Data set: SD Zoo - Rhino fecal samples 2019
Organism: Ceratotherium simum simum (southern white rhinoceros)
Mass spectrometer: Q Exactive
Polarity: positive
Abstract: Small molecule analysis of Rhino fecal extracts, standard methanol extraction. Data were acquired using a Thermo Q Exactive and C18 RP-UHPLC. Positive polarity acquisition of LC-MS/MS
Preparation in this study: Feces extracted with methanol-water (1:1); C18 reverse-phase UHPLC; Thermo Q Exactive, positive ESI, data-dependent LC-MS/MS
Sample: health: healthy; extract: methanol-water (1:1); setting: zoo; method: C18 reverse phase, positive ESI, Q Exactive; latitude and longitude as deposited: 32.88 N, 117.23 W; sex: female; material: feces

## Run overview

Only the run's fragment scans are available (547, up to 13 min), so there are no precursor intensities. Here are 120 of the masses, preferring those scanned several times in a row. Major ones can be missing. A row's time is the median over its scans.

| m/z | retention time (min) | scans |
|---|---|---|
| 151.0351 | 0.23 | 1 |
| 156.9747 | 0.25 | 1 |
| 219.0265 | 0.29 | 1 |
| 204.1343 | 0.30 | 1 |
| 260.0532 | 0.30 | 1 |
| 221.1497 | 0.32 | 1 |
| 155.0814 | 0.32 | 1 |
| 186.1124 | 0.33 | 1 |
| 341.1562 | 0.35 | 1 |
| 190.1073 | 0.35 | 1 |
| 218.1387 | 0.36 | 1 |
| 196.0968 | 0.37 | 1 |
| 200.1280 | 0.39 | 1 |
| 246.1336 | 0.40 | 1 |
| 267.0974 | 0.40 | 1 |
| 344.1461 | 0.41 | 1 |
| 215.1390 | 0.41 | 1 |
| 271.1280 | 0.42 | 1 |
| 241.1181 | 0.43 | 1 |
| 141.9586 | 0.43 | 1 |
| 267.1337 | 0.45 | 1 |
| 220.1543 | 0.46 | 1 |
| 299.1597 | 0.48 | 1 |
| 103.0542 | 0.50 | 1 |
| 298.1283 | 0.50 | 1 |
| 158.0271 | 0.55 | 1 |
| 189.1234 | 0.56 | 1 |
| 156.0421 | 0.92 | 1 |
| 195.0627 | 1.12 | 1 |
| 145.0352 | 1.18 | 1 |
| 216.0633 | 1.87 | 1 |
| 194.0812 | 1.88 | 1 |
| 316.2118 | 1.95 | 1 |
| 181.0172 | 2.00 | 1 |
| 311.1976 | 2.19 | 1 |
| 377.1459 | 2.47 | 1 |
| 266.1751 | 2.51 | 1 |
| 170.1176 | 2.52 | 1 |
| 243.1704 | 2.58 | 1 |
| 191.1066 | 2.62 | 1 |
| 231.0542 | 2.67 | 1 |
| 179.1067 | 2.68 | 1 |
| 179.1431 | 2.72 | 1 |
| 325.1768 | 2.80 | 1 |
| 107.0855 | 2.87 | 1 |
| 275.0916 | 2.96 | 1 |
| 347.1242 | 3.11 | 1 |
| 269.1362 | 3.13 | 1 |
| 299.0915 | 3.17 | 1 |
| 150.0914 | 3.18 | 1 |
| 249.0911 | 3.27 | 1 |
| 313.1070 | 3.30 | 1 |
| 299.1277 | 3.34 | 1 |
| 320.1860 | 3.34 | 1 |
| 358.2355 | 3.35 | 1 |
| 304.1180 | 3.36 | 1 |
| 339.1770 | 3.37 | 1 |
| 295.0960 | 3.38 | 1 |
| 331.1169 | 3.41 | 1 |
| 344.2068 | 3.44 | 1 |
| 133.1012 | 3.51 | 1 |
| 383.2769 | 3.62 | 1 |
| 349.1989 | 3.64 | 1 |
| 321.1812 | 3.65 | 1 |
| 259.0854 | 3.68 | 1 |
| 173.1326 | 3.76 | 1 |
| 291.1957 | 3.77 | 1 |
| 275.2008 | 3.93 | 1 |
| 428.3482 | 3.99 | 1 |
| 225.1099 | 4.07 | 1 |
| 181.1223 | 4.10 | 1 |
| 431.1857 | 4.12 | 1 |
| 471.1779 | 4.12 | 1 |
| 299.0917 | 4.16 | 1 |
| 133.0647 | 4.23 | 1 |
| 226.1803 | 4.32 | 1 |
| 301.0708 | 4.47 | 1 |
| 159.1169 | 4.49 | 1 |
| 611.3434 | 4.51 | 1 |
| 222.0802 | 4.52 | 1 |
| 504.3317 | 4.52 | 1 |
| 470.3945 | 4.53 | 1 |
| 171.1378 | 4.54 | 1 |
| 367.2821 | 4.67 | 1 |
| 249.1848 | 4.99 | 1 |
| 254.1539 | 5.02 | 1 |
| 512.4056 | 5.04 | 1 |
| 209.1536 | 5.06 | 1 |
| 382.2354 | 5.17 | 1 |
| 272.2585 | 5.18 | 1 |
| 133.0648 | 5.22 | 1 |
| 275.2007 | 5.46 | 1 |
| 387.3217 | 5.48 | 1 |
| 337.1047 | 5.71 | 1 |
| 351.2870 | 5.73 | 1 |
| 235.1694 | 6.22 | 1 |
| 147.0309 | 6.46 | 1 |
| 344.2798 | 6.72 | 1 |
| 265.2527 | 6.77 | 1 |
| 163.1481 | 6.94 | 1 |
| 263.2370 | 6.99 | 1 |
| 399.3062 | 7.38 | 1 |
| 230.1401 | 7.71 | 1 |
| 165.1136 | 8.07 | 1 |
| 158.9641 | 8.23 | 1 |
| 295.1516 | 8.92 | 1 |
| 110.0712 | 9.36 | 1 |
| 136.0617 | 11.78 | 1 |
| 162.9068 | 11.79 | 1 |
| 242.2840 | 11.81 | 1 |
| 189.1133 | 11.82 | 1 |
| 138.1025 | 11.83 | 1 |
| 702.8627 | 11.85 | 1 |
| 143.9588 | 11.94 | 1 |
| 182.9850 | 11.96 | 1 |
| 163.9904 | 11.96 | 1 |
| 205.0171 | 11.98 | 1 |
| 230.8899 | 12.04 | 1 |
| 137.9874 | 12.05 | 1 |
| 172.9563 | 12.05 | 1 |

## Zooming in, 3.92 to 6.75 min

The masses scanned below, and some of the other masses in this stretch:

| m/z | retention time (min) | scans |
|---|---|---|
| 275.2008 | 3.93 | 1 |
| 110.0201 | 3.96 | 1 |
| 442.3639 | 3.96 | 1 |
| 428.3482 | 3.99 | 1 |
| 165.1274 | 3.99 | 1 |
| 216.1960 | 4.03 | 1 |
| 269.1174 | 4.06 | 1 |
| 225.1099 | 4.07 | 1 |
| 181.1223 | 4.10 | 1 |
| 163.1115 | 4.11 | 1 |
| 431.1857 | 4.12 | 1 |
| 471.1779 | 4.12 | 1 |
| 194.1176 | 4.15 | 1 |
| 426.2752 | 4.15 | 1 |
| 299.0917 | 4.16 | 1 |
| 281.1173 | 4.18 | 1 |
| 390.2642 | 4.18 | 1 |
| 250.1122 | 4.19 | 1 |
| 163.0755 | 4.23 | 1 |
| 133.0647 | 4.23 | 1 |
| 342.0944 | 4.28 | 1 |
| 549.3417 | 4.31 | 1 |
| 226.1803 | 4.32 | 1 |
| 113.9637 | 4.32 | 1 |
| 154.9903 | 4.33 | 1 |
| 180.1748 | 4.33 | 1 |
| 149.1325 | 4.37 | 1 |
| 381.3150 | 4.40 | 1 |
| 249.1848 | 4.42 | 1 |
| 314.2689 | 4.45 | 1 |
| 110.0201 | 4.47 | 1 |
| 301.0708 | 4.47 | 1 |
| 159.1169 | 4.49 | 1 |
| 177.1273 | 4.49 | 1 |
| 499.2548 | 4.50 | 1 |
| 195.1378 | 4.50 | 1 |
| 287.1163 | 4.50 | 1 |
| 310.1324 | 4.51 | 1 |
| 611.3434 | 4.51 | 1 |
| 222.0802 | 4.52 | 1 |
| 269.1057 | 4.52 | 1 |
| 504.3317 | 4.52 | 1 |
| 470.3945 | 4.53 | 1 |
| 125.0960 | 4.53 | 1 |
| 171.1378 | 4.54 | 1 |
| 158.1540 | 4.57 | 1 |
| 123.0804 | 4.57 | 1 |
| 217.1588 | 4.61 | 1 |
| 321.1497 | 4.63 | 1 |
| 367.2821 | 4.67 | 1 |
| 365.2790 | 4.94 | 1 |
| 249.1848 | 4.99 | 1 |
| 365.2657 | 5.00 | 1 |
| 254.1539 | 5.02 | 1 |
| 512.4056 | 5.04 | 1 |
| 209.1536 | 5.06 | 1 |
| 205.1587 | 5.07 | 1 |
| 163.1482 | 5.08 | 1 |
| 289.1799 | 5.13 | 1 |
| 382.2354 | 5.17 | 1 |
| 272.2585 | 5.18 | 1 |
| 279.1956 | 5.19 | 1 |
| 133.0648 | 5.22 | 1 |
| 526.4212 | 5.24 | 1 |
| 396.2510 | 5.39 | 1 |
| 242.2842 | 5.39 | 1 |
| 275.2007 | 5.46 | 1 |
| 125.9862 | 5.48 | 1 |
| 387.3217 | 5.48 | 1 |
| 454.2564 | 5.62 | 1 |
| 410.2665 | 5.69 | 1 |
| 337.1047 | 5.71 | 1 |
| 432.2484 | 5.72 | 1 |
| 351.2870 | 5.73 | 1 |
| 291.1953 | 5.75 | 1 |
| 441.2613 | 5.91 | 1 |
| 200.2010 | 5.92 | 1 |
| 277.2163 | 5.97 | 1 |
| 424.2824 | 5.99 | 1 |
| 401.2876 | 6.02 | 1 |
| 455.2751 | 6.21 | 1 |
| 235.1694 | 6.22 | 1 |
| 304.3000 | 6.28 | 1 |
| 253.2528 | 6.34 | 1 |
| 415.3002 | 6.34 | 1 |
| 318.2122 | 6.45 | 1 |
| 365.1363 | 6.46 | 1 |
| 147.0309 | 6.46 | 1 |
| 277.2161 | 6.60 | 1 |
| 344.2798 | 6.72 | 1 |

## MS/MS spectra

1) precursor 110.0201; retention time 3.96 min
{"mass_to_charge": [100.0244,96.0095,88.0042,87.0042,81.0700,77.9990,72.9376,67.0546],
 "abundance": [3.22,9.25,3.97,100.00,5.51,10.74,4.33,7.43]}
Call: Formula: undetermined. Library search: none.

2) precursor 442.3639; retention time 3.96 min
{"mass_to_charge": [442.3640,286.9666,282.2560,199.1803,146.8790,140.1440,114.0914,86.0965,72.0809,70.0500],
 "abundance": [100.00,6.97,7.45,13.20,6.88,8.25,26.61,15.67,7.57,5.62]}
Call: C24H48N3O4+; most likely C24H47N3O4 as [M+H]+. No structure assigned. Likely class: Fatty Acyls. This scan alone may not settle the call.
Fragment ions:
  m/z 72.0809 C4H10N+
  m/z 86.0965 C5H12N+
  m/z 114.0914 C6H12NO+
  m/z 140.1440 C9H18N+
  m/z 199.1803 C11H23N2O+
  m/z 442.3640 precursor
Structure candidates for C24H47N3O4 [M+H]+, most likely first:
  CC(=O)NCCCCNCCCCNC(=O)CCCCCCCCCCCCC(=O)O (in silico), p=0.13
  none of these, p=0.87

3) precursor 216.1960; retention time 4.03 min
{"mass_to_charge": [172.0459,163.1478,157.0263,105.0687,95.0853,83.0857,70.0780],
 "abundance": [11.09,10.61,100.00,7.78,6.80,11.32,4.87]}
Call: Tentative composition C12H26NO2+. This spectrum alone may not be enough to confirm it. Some main peaks are unassigned, so the spectrum may be mixed.

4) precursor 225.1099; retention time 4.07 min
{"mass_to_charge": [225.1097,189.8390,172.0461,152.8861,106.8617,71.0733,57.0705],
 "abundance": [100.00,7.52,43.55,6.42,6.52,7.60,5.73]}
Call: Tentative composition C10H18NaO4+. This ion alone may not settle the call.

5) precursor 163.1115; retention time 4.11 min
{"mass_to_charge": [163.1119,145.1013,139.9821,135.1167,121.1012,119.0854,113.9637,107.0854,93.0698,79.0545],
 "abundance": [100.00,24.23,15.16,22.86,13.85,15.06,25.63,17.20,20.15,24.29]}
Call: The ion is C11H15O+.
Fragment ions:
  m/z 79.0545 C6H7+ (loss of C5H8O)
  m/z 93.0698 C7H9+ (loss of C4H6O)
  m/z 107.0854 C8H11+ (loss of C3H4O)
  m/z 119.0854 C9H11+ (loss of C2H4O)
  m/z 121.1012 C9H13+ (loss of C2H2O)
  m/z 135.1167 C10H15+ (loss of CO)
  m/z 145.1013 C11H13+ (loss of H2O)
  m/z 163.1119 precursor

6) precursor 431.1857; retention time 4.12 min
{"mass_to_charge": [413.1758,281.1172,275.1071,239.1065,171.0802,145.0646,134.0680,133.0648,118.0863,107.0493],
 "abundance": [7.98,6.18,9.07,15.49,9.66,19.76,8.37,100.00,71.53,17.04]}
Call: The ion is C27H27O5+. This scan alone may not settle the call.
Fragment ions:
  m/z 107.0493 C7H7O+
  m/z 133.0648 C9H9O+
  m/z 145.0646 C10H9O+
  m/z 171.0802 C12H11O+
  m/z 239.1065 C16H15O2+
  m/z 275.1071 C19H15O2+
  m/z 281.1172 C18H17O3+
  m/z 413.1758 C27H25O4+ (loss of H2O)

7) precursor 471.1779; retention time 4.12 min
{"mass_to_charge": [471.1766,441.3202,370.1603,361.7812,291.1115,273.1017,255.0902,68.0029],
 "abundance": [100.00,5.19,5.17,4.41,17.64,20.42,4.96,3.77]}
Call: The ion is C27H28NaO6+. This ion alone may not settle the call.

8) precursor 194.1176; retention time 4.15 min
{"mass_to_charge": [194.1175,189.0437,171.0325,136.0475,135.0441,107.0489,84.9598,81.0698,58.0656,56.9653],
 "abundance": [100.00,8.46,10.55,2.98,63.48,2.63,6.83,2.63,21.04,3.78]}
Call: [M]+ of C11H16NO2; best candidate, uncertain: (4-carboxyphenyl)methyl-trimethylazanium, C[N+](C)(C)Cc1ccc(C(=O)O)cc1.
Fragment ions:
  m/z 58.0656 C3H8N+
  m/z 81.0698 C6H9+
  m/z 107.0489 C7H7O+ (loss of C4H9NO)
  m/z 135.0441 C8H7O2+ (loss of C3H9N)
  m/z 194.1175 precursor
Structure candidates for C11H16NO2 [M]+, most likely first:
  (4-carboxyphenyl)methyl-trimethylazanium, C[N+](C)(C)Cc1ccc(C(=O)O)cc1, p=0.54
  (3-carboxyphenyl)methyl-trimethylazanium, C[N+](C)(C)Cc1cccc(C(=O)O)c1, p=0.06
  none of these, p=0.40

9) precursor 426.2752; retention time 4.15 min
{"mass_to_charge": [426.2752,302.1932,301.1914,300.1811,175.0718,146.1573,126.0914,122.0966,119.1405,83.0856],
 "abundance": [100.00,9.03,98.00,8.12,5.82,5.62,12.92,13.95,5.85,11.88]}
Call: Tentative composition C25H36N3O3+.
Fragment ions:
  m/z 83.0856 C6H11+
  m/z 122.0966 C8H12N+
  m/z 126.0914 C7H12NO+
  m/z 301.1914 C18H25N2O2+
  m/z 426.2752 precursor

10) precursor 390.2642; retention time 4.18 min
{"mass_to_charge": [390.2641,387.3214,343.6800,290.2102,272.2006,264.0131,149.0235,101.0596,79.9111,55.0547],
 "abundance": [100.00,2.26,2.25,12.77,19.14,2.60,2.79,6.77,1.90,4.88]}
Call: The ion is C23H36NO4+. This scan alone may not settle the call.
Fragment ions:
  m/z 55.0547 C4H7+
  m/z 101.0596 C5H9O2+
  m/z 149.0235 C8H5O3+
  m/z 272.2006 C18H26NO+
  m/z 390.2641 precursor

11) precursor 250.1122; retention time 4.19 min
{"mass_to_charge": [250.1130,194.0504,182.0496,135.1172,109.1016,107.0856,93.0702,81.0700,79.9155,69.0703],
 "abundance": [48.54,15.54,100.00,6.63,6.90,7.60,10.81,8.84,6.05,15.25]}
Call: [M+H]+ of C11H15N5S; best candidate, uncertain: N-(3-methylbut-2-enyl)-2-methylsulfanyl-7H-purin-6-amine, CSc1nc(NCC=C(C)C)c2[nH]cnc2n1.
Fragment ions:
  m/z 69.0703 C5H9+
  m/z 81.0700 C6H9+
  m/z 93.0702 C7H9+
  m/z 107.0856 C8H11+
  m/z 109.1016 C8H13+
  m/z 182.0496 C6H8N5S+ (loss of C5H8)
  m/z 194.0504 C7H8N5S+ (loss of C4H8)
  m/z 250.1130 precursor
Structure candidates for C11H15N5S [M+H]+, most likely first:
  N-(3-methylbut-2-enyl)-2-methylsulfanyl-7H-purin-6-amine, CSc1nc(NCC=C(C)C)c2[nH]cnc2n1, p=0.58
  none of these, p=0.42

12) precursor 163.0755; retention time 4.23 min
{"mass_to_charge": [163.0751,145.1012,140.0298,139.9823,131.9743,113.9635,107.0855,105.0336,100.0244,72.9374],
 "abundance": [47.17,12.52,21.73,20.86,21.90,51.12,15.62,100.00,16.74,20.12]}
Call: The ion is C10H11O2+.

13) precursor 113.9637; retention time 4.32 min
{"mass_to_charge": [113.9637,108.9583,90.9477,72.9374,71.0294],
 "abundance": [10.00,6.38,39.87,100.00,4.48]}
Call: Probably not a sample metabolite as such: iron adduct ion, FeC2H4NO+.

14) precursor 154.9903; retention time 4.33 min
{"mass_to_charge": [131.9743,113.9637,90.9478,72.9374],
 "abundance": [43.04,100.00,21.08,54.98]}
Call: Likely inorganic or metal-containing ion.

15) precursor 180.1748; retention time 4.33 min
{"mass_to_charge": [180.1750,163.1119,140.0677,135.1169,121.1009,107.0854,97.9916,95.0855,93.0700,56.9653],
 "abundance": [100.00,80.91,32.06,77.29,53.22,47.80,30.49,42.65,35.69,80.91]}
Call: The ion is C12H22N+. Possibly formed in the source. Some main peaks are unassigned, so the spectrum may be mixed.

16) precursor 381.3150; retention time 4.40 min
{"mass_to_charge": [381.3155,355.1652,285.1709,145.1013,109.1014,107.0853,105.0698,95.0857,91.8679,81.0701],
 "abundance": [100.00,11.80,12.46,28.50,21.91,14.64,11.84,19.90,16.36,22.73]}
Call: Tentative composition C27H41O+.
Fragment ions:
  m/z 81.0701 C6H9+
  m/z 95.0857 C7H11+
  m/z 105.0698 C8H9+
  m/z 107.0853 C8H11+
  m/z 109.1014 C8H13+
  m/z 145.1013 C11H13+
  m/z 381.3155 precursor

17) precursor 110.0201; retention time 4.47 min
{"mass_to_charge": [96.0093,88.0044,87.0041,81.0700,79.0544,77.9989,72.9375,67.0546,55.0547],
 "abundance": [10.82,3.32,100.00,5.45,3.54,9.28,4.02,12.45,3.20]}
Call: Formula: undetermined. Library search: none.

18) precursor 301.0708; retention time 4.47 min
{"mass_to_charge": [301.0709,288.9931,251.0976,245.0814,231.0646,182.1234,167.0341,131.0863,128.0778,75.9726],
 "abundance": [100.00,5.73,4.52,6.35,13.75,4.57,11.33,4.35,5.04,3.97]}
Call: The ion is C16H13O6+.

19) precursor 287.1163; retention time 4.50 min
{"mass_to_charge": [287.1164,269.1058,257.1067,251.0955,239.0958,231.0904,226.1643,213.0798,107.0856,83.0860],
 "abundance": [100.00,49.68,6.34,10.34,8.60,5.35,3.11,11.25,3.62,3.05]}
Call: Likely metal adduct ion.

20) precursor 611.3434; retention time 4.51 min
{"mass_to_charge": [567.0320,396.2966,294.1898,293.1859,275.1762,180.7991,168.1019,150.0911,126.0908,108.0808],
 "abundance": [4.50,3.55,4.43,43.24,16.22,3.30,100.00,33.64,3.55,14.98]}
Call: C33H47N4O7+; most likely C33H46N4O7 as [M+H]+. No structure assigned. Likely class: Tetrapyrroles and derivatives. This scan alone may not settle the call.
Fragment ions:
  m/z 108.0808 C7H10N+
  m/z 150.0911 C9H12NO+
  m/z 168.1019 C9H14NO2+
  m/z 275.1762 C16H23N2O2+
  m/z 293.1859 C16H25N2O3+

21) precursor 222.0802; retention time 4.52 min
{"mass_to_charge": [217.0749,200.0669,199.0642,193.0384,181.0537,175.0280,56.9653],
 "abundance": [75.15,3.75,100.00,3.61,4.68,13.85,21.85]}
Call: Probably not a sample metabolite as such: calcium adduct ion, CaC10H16NO2+.

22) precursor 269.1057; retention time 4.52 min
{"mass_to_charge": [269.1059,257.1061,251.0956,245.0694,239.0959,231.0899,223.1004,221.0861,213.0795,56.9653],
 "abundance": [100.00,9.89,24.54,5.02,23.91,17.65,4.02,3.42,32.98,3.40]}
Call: Likely metal adduct ion.

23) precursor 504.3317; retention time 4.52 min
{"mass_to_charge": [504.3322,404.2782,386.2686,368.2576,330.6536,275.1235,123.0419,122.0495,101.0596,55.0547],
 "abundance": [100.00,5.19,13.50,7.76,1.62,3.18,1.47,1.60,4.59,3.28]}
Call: C29H46NO6+; most likely C29H45NO6 as [M+H]+. No structure assigned.
Fragment ions:
  m/z 55.0547 C4H7+
  m/z 101.0596 C5H9O2+
  m/z 368.2576 C24H34NO2+
  m/z 386.2686 C24H36NO3+
  m/z 504.3322 precursor

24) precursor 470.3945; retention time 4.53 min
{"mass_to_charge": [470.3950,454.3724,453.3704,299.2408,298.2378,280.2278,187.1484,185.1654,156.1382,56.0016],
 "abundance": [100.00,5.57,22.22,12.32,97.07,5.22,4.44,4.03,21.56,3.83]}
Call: Tentative composition C26H52N3O4+.
Fragment ions:
  m/z 156.1382 C9H18NO+
  m/z 185.1654 C10H21N2O+
  m/z 187.1484 C14H19+
  m/z 280.2278 C17H30NO2+
  m/z 298.2378 C17H32NO3+
  m/z 470.3950 precursor

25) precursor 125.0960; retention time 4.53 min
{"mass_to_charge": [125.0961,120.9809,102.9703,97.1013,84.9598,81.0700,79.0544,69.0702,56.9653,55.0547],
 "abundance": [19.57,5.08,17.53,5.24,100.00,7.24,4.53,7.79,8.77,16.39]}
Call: C8H13O+; most likely C8H12O as [M+H]+. No structure assigned. Some main peaks are unassigned, so the spectrum may be mixed.

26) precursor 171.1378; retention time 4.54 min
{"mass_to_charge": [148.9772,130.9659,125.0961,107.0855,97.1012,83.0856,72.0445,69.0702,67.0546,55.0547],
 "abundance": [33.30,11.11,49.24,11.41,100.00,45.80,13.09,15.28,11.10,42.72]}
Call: The ion is C10H19O2+.
Fragment ions:
  m/z 55.0547 C4H7+
  m/z 67.0546 C5H7+
  m/z 69.0702 C5H9+
  m/z 83.0856 C6H11+ (loss of C4H8O2)
  m/z 97.1012 C7H13+ (loss of C3H6O2)
  m/z 107.0855 C8H11+
  m/z 125.0961 C8H13O+ (loss of C2H6O)

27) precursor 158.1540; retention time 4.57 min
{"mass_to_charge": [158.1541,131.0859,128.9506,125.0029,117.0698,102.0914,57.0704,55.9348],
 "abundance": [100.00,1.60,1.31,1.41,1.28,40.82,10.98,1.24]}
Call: C9H20NO+; most likely C9H19NO as [M+H]+. No structure assigned. This scan alone may not settle the call.
Fragment ions:
  m/z 57.0704 C4H9+
  m/z 102.0914 C5H12NO+ (loss of C4H8)
  m/z 158.1541 precursor
Structure candidates for C9H19NO [M+H]+, most likely first:
  3-methyl-N-(2-methylpropyl)butanamide, CC(C)CNC(=O)CC(C)C, p=0.04
  N,N-dibutylformamide, CCCCN(C=O)CCCC, p=0.04
  N-(2-methylpropyl)pentanamide, CCCCC(=O)NCC(C)C, p=0.04
  none of these, p=0.88

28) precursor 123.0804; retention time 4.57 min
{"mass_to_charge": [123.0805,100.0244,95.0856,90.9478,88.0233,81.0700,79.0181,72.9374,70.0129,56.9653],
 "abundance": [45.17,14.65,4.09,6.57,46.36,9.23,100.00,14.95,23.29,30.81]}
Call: C8H11O+; most likely C8H10O as [M+H]+. No structure assigned.

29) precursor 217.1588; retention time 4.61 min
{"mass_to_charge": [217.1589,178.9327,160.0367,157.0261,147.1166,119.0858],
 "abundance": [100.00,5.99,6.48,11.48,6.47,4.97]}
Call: C15H21O+; most likely C15H20O as [M+H]+. No structure assigned.

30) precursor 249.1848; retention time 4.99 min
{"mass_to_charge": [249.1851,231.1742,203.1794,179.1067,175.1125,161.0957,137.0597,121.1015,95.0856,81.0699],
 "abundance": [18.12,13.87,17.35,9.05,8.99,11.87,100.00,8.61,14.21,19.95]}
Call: The ion is C16H25O2+.
Fragment ions:
  m/z 81.0699 C6H9+
  m/z 95.0856 C7H11+
  m/z 121.1015 C9H13+
  m/z 137.0597 C8H9O2+
  m/z 161.0957 C11H13O+ (loss of C5H12O)
  m/z 175.1125 C12H15O+ (loss of C4H10O)
  m/z 179.1067 C11H15O2+ (loss of C5H10)
  m/z 203.1794 C15H23+ (loss of CH2O2)
  m/z 231.1742 C16H23O+ (loss of H2O)
  m/z 249.1851 precursor

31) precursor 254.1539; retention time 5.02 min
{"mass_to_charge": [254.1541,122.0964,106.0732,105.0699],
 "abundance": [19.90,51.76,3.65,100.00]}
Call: C17H20NO+; most likely C17H19NO as [M+H]+. No structure assigned. Likely class: Fatty Acyls.
Fragment ions:
  m/z 105.0699 C8H9+
  m/z 122.0964 C8H12N+
  m/z 254.1541 precursor

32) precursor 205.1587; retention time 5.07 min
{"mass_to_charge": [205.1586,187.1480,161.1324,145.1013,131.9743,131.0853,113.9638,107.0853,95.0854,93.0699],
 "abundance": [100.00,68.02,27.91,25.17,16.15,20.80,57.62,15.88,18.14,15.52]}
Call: The ion is C14H21O+.
Fragment ions:
  m/z 93.0699 C7H9+
  m/z 95.0854 C7H11+
  m/z 107.0853 C8H11+ (loss of C6H10O)
  m/z 131.0853 C10H11+ (loss of C4H10O)
  m/z 145.1013 C11H13+ (loss of C3H8O)
  m/z 161.1324 C12H17+ (loss of C2H4O)
  m/z 187.1480 C14H19+ (loss of H2O)
  m/z 205.1586 precursor

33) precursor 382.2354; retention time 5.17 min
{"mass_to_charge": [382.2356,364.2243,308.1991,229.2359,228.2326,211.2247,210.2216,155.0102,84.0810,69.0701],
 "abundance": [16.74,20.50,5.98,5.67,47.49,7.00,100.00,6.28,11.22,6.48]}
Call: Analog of LPE O-16:1; mass difference -56.0626, -C4H8. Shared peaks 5, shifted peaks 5. Formula C17H36NO6P, [M+H]+. Most simply C4H8 fewer (shorter chain), position undetermined. The link is tentative.
Fragment ions:
  m/z 69.0701 C5H9+
  m/z 84.0810 C5H10N+
  m/z 155.0102 C3H8O5P+
  m/z 210.2216 C14H28N+
  m/z 228.2326 C14H30NO+
  m/z 308.1991 C14H31NO4P+ (loss of C3H6O2)
  m/z 364.2243 C17H35NO5P+ (loss of H2O)
  m/z 382.2356 precursor

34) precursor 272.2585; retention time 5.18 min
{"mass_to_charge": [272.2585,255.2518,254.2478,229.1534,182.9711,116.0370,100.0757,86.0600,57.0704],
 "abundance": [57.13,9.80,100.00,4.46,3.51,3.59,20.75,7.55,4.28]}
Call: C16H34NO2+; most likely C16H33NO2 as [M+H]+. No structure assigned.
Fragment ions:
  m/z 57.0704 C4H9+
  m/z 86.0600 C4H8NO+
  m/z 100.0757 C5H10NO+
  m/z 254.2478 C16H32NO+ (loss of H2O)
  m/z 272.2585 precursor
Structure candidates for C16H33NO2 [M+H]+, most likely first:
  CCCCCCCCCCCCN1CCOC(O)C1 (in silico), p=0.11
  none of these, p=0.89

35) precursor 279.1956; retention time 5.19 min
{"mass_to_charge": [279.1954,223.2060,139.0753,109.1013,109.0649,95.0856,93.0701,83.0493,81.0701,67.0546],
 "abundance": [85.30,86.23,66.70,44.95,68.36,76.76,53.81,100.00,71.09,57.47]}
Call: The ion is C17H27O3+.
Fragment ions:
  m/z 67.0546 C5H7+
  m/z 81.0701 C6H9+
  m/z 83.0493 C5H7O+
  m/z 93.0701 C7H9+
  m/z 95.0856 C7H11+
  m/z 109.0649 C7H9O+
  m/z 109.1013 C8H13+
  m/z 139.0753 C8H11O2+
  m/z 223.2060 C15H27O+ (loss of C2O2)
  m/z 279.1954 precursor

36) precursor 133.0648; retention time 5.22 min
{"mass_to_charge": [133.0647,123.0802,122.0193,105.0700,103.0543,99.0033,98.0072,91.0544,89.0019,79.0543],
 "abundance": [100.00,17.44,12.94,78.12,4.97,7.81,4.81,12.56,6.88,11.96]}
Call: The ion is C9H9O+.
Fragment ions:
  m/z 79.0543 C6H7+ (loss of C3H2O)
  m/z 91.0544 C7H7+ (loss of C2H2O)
  m/z 103.0543 C8H7+ (loss of CH2O)
  m/z 105.0700 C8H9+ (loss of CO)
  m/z 133.0647 precursor

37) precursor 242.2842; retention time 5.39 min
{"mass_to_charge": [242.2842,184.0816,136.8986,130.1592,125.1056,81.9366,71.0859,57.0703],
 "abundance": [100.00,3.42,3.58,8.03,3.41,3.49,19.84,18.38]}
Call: The ion is C16H36N+. Likely class: Organonitrogen compounds.
Fragment ions:
  m/z 57.0703 C4H9+
  m/z 71.0859 C5H11+
  m/z 130.1592 C8H20N+
  m/z 242.2842 precursor

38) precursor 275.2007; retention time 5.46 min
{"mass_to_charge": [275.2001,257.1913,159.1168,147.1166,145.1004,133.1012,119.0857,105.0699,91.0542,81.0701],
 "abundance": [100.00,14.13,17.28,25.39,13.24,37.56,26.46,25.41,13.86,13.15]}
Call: The ion is C18H27O2+. Likely class: Fatty Acyls.
Fragment ions:
  m/z 81.0701 C6H9+
  m/z 91.0542 C7H7+
  m/z 105.0699 C8H9+
  m/z 119.0857 C9H11+
  m/z 133.1012 C10H13+
  m/z 145.1004 C11H13+
  m/z 147.1166 C11H15+
  m/z 159.1168 C12H15+
  m/z 275.2001 precursor

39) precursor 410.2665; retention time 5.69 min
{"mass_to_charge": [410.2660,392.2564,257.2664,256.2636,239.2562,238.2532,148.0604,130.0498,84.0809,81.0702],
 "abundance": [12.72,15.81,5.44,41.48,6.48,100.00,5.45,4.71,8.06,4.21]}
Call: [M+H]+ of LPE O-14:1, C19H40NO6P.
Fragment ions:
  m/z 81.0702 C6H9+
  m/z 84.0809 C5H10N+
  m/z 130.0498 C5H8NO3+
  m/z 238.2532 C16H32N+
  m/z 256.2636 C16H34NO+
  m/z 392.2564 C19H39NO5P+ (loss of H2O)
  m/z 410.2660 precursor

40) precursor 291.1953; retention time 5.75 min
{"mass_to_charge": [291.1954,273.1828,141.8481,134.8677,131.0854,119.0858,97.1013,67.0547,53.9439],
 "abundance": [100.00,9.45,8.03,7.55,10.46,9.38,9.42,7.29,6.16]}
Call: The ion is C18H27O3+.
Fragment ions:
  m/z 67.0547 C5H7+
  m/z 97.1013 C7H13+
  m/z 119.0858 C9H11+
  m/z 131.0854 C10H11+
  m/z 291.1954 precursor
Structure candidates for C18H26O3 [M+H]+, most likely first:
  C=CCC1C2CC3(OCCO3)C(=C)C2(CC=O)CC1(C)C, p=0.11
  Ecklonialactone A, CCC1OC(=O)CCCCC=CCC=CC2C1CC1OC12, p=0.07
  none of these, p=0.82

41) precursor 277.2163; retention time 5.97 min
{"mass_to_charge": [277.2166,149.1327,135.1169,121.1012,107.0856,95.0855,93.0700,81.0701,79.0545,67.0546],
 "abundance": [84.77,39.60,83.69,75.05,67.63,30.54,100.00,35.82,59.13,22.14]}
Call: The ion is C18H29O2+.
Fragment ions:
  m/z 67.0546 C5H7+
  m/z 79.0545 C6H7+
  m/z 81.0701 C6H9+
  m/z 93.0700 C7H9+
  m/z 95.0855 C7H11+
  m/z 107.0856 C8H11+
  m/z 121.1012 C9H13+
  m/z 135.1169 C10H15+
  m/z 149.1327 C11H17+
  m/z 277.2166 precursor

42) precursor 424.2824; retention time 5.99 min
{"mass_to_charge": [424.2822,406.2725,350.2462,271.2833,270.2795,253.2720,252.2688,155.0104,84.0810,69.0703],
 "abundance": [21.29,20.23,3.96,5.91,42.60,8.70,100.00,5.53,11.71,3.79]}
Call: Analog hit: LPE O-16:1 | [M+H]+ | delta -14.0157 | -CH2. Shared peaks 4, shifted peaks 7. That gives C20H42NO6P ([M+H]+). Most simply one CH2 fewer (demethylated form or lower homolog), position undetermined. The scaffold is a hypothesis.
Fragment ions:
  m/z 69.0703 C5H9+
  m/z 84.0810 C5H10N+
  m/z 155.0104 C3H8O5P+
  m/z 252.2688 C17H34N+
  m/z 270.2795 C17H36NO+
  m/z 350.2462 C17H37NO4P+ (loss of C3H6O2)
  m/z 406.2725 C20H41NO5P+ (loss of H2O)
  m/z 424.2822 precursor

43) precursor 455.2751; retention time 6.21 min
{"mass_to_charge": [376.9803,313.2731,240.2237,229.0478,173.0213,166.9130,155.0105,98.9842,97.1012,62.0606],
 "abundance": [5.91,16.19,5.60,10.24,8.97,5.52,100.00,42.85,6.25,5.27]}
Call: C21H44O8P+; most likely C21H43O8P as [M+H]+. No structure assigned. Likely class: Glycerophospholipids.
Fragment ions:
  m/z 97.1012 C7H13+
  m/z 98.9842 H4O4P+
  m/z 155.0105 C3H8O5P+
  m/z 173.0213 C3H10O6P+
  m/z 229.0478 C6H14O7P+
  m/z 313.2731 C19H37O3+

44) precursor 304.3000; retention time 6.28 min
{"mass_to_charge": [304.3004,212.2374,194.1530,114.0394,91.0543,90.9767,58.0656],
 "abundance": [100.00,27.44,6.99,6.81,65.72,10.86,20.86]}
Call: [M]+ of C21H38N: Benzododecinium, CCCCCCCCCCCC[N+](C)(C)Cc1ccccc1, or an isomer much like it. Likely class: Benzene and substituted derivatives.
Fragment ions:
  m/z 58.0656 C3H8N+
  m/z 91.0543 C7H7+
  m/z 212.2374 C14H30N+ (loss of C7H8)
  m/z 304.3004 precursor

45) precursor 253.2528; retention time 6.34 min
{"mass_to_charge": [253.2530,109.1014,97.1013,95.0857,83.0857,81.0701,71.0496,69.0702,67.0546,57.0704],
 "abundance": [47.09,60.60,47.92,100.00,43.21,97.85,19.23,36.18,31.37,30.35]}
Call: The ion is C17H33O+.
Fragment ions:
  m/z 57.0704 C4H9+
  m/z 67.0546 C5H7+
  m/z 69.0702 C5H9+
  m/z 71.0496 C4H7O+
  m/z 81.0701 C6H9+
  m/z 83.0857 C6H11+
  m/z 95.0857 C7H11+
  m/z 97.1013 C7H13+
  m/z 109.1014 C8H13+
  m/z 253.2530 precursor

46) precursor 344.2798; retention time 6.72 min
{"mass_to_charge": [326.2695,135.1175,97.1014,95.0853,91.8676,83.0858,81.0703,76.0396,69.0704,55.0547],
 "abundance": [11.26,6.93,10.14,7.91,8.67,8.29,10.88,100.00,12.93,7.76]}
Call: The ion is C19H38NO4+. Likely class: Carboxylic acids and derivatives.
Fragment ions:
  m/z 55.0547 C4H7+
  m/z 69.0704 C5H9+
  m/z 76.0396 C2H6NO2+
  m/z 81.0703 C6H9+
  m/z 83.0858 C6H11+
  m/z 95.0853 C7H11+
  m/z 97.1014 C7H13+
  m/z 135.1175 C10H15+
  m/z 326.2695 C19H36NO3+ (loss of H2O)

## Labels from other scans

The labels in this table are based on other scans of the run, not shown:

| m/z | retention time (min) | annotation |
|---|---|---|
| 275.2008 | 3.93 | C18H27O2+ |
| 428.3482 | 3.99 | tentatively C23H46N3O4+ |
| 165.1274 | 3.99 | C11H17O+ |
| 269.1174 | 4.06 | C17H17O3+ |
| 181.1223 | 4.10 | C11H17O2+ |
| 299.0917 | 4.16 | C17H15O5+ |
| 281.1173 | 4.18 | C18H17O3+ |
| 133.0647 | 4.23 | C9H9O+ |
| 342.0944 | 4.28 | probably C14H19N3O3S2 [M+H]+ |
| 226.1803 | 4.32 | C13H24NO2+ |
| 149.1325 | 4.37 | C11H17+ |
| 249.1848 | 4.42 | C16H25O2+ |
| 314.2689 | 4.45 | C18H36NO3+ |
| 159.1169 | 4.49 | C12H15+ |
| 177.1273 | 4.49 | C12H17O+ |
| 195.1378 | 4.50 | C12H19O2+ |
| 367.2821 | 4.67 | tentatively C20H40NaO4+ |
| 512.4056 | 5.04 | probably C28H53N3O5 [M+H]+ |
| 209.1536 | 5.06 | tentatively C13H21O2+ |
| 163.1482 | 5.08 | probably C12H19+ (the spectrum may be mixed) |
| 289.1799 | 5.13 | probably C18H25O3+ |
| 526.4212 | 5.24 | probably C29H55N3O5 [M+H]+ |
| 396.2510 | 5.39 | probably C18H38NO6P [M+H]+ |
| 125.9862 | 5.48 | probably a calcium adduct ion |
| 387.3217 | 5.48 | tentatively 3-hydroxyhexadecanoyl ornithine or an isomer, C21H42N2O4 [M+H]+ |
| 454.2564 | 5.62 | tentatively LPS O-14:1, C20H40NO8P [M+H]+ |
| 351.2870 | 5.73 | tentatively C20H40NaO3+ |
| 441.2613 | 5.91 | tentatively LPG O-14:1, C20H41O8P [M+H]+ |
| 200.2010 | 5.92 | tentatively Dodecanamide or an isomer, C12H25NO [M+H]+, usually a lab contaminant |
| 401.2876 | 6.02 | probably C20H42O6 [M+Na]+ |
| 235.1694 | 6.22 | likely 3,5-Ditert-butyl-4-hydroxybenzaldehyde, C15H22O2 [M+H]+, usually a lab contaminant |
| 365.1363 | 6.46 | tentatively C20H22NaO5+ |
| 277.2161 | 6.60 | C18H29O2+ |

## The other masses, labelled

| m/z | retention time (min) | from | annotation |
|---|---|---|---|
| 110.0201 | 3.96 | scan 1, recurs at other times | not assigned (perhaps background, or a peak's tail) |
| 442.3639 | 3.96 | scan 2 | probably C24H47N3O4 [M+H]+ |
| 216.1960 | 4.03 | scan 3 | tentatively C12H26NO2+ (the spectrum may be mixed) |
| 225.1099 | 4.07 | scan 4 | tentatively C10H18NaO4+ |
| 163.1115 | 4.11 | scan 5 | C11H15O+ |
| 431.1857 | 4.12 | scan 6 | probably C27H27O5+ |
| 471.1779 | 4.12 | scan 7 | probably C27H28NaO6+ |
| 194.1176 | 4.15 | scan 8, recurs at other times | tentatively (4-carboxyphenyl)methyl-trimethylazanium, C11H16NO2 [M]+, usually a lab contaminant (perhaps background, or a peak's tail) |
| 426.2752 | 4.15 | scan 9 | tentatively C25H36N3O3+ |
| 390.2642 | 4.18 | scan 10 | probably C23H36NO4+ |
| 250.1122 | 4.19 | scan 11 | tentatively N-(3-methylbut-2-enyl)-2-methylsulfanyl-7H-purin-6-amine, C11H15N5S [M+H]+ |
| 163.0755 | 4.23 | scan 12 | probably C10H11O2+ |
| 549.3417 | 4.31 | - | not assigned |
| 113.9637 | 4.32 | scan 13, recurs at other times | probably an iron adduct ion (perhaps background, or a peak's tail) |
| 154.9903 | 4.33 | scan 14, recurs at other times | probably an inorganic or metal-containing ion (perhaps background, or a peak's tail) |
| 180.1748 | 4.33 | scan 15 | probably C12H22N+ (the spectrum may be mixed) |
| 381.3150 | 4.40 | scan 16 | tentatively C27H41O+ |
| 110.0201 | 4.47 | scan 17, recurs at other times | not assigned (perhaps background, or a peak's tail) |
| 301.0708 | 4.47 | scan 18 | probably C16H13O6+ |
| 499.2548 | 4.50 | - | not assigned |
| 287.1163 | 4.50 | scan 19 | probably a metal adduct ion |
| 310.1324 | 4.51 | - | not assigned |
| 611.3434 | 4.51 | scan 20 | probably C33H46N4O7 [M+H]+ |
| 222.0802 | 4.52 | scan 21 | probably a calcium adduct ion |
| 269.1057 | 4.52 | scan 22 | probably a metal adduct ion |
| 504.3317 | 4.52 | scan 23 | probably C29H45NO6 [M+H]+ |
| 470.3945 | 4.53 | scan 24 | tentatively C26H52N3O4+ |
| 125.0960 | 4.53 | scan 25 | probably C8H12O [M+H]+ (the spectrum may be mixed) |
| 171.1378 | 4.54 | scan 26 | C10H19O2+ |
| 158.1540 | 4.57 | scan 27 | probably C9H19NO [M+H]+ |
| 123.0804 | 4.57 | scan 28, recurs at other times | probably C8H10O [M+H]+ (perhaps background, or a peak's tail) |
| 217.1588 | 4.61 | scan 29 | probably C15H20O [M+H]+ |
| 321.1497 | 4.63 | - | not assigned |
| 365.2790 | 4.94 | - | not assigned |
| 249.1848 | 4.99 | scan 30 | C16H25O2+ |
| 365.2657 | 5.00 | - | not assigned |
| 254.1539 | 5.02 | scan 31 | probably C17H19NO [M+H]+ |
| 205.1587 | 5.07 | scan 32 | C14H21O+ |
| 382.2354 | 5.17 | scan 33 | probably C17H36NO6P [M+H]+ |
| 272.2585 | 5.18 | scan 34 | probably C16H33NO2 [M+H]+ |
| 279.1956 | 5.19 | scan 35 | C17H27O3+ |
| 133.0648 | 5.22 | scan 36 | C9H9O+ |
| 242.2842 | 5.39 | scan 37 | C16H36N+ |
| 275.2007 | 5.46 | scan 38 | C18H27O2+ |
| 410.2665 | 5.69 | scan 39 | LPE O-14:1, C19H40NO6P [M+H]+ |
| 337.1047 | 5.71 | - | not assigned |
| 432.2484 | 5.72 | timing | probably [M+Na]+ of the molecule that gives 410.2665 (LPE O-14:1) |
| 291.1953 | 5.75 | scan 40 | C18H27O3+ |
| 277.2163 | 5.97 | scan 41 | C18H29O2+ |
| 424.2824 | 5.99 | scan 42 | probably C20H42NO6P [M+H]+ |
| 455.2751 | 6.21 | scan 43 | probably C21H43O8P [M+H]+ |
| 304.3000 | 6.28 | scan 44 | Benzododecinium or an isomer, C21H38N [M]+, usually a lab contaminant |
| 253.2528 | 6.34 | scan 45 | C17H33O+ |
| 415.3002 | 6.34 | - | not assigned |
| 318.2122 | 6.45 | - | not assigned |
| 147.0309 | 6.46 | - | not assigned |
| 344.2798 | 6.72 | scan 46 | C19H38NO4+ |

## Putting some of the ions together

- At 5.69 min, 2 masses probably come from one molecule, LPE O-14:1 (C19H40NO6P): 410.2665 [M+H]+ and 432.2484 [M+Na]+.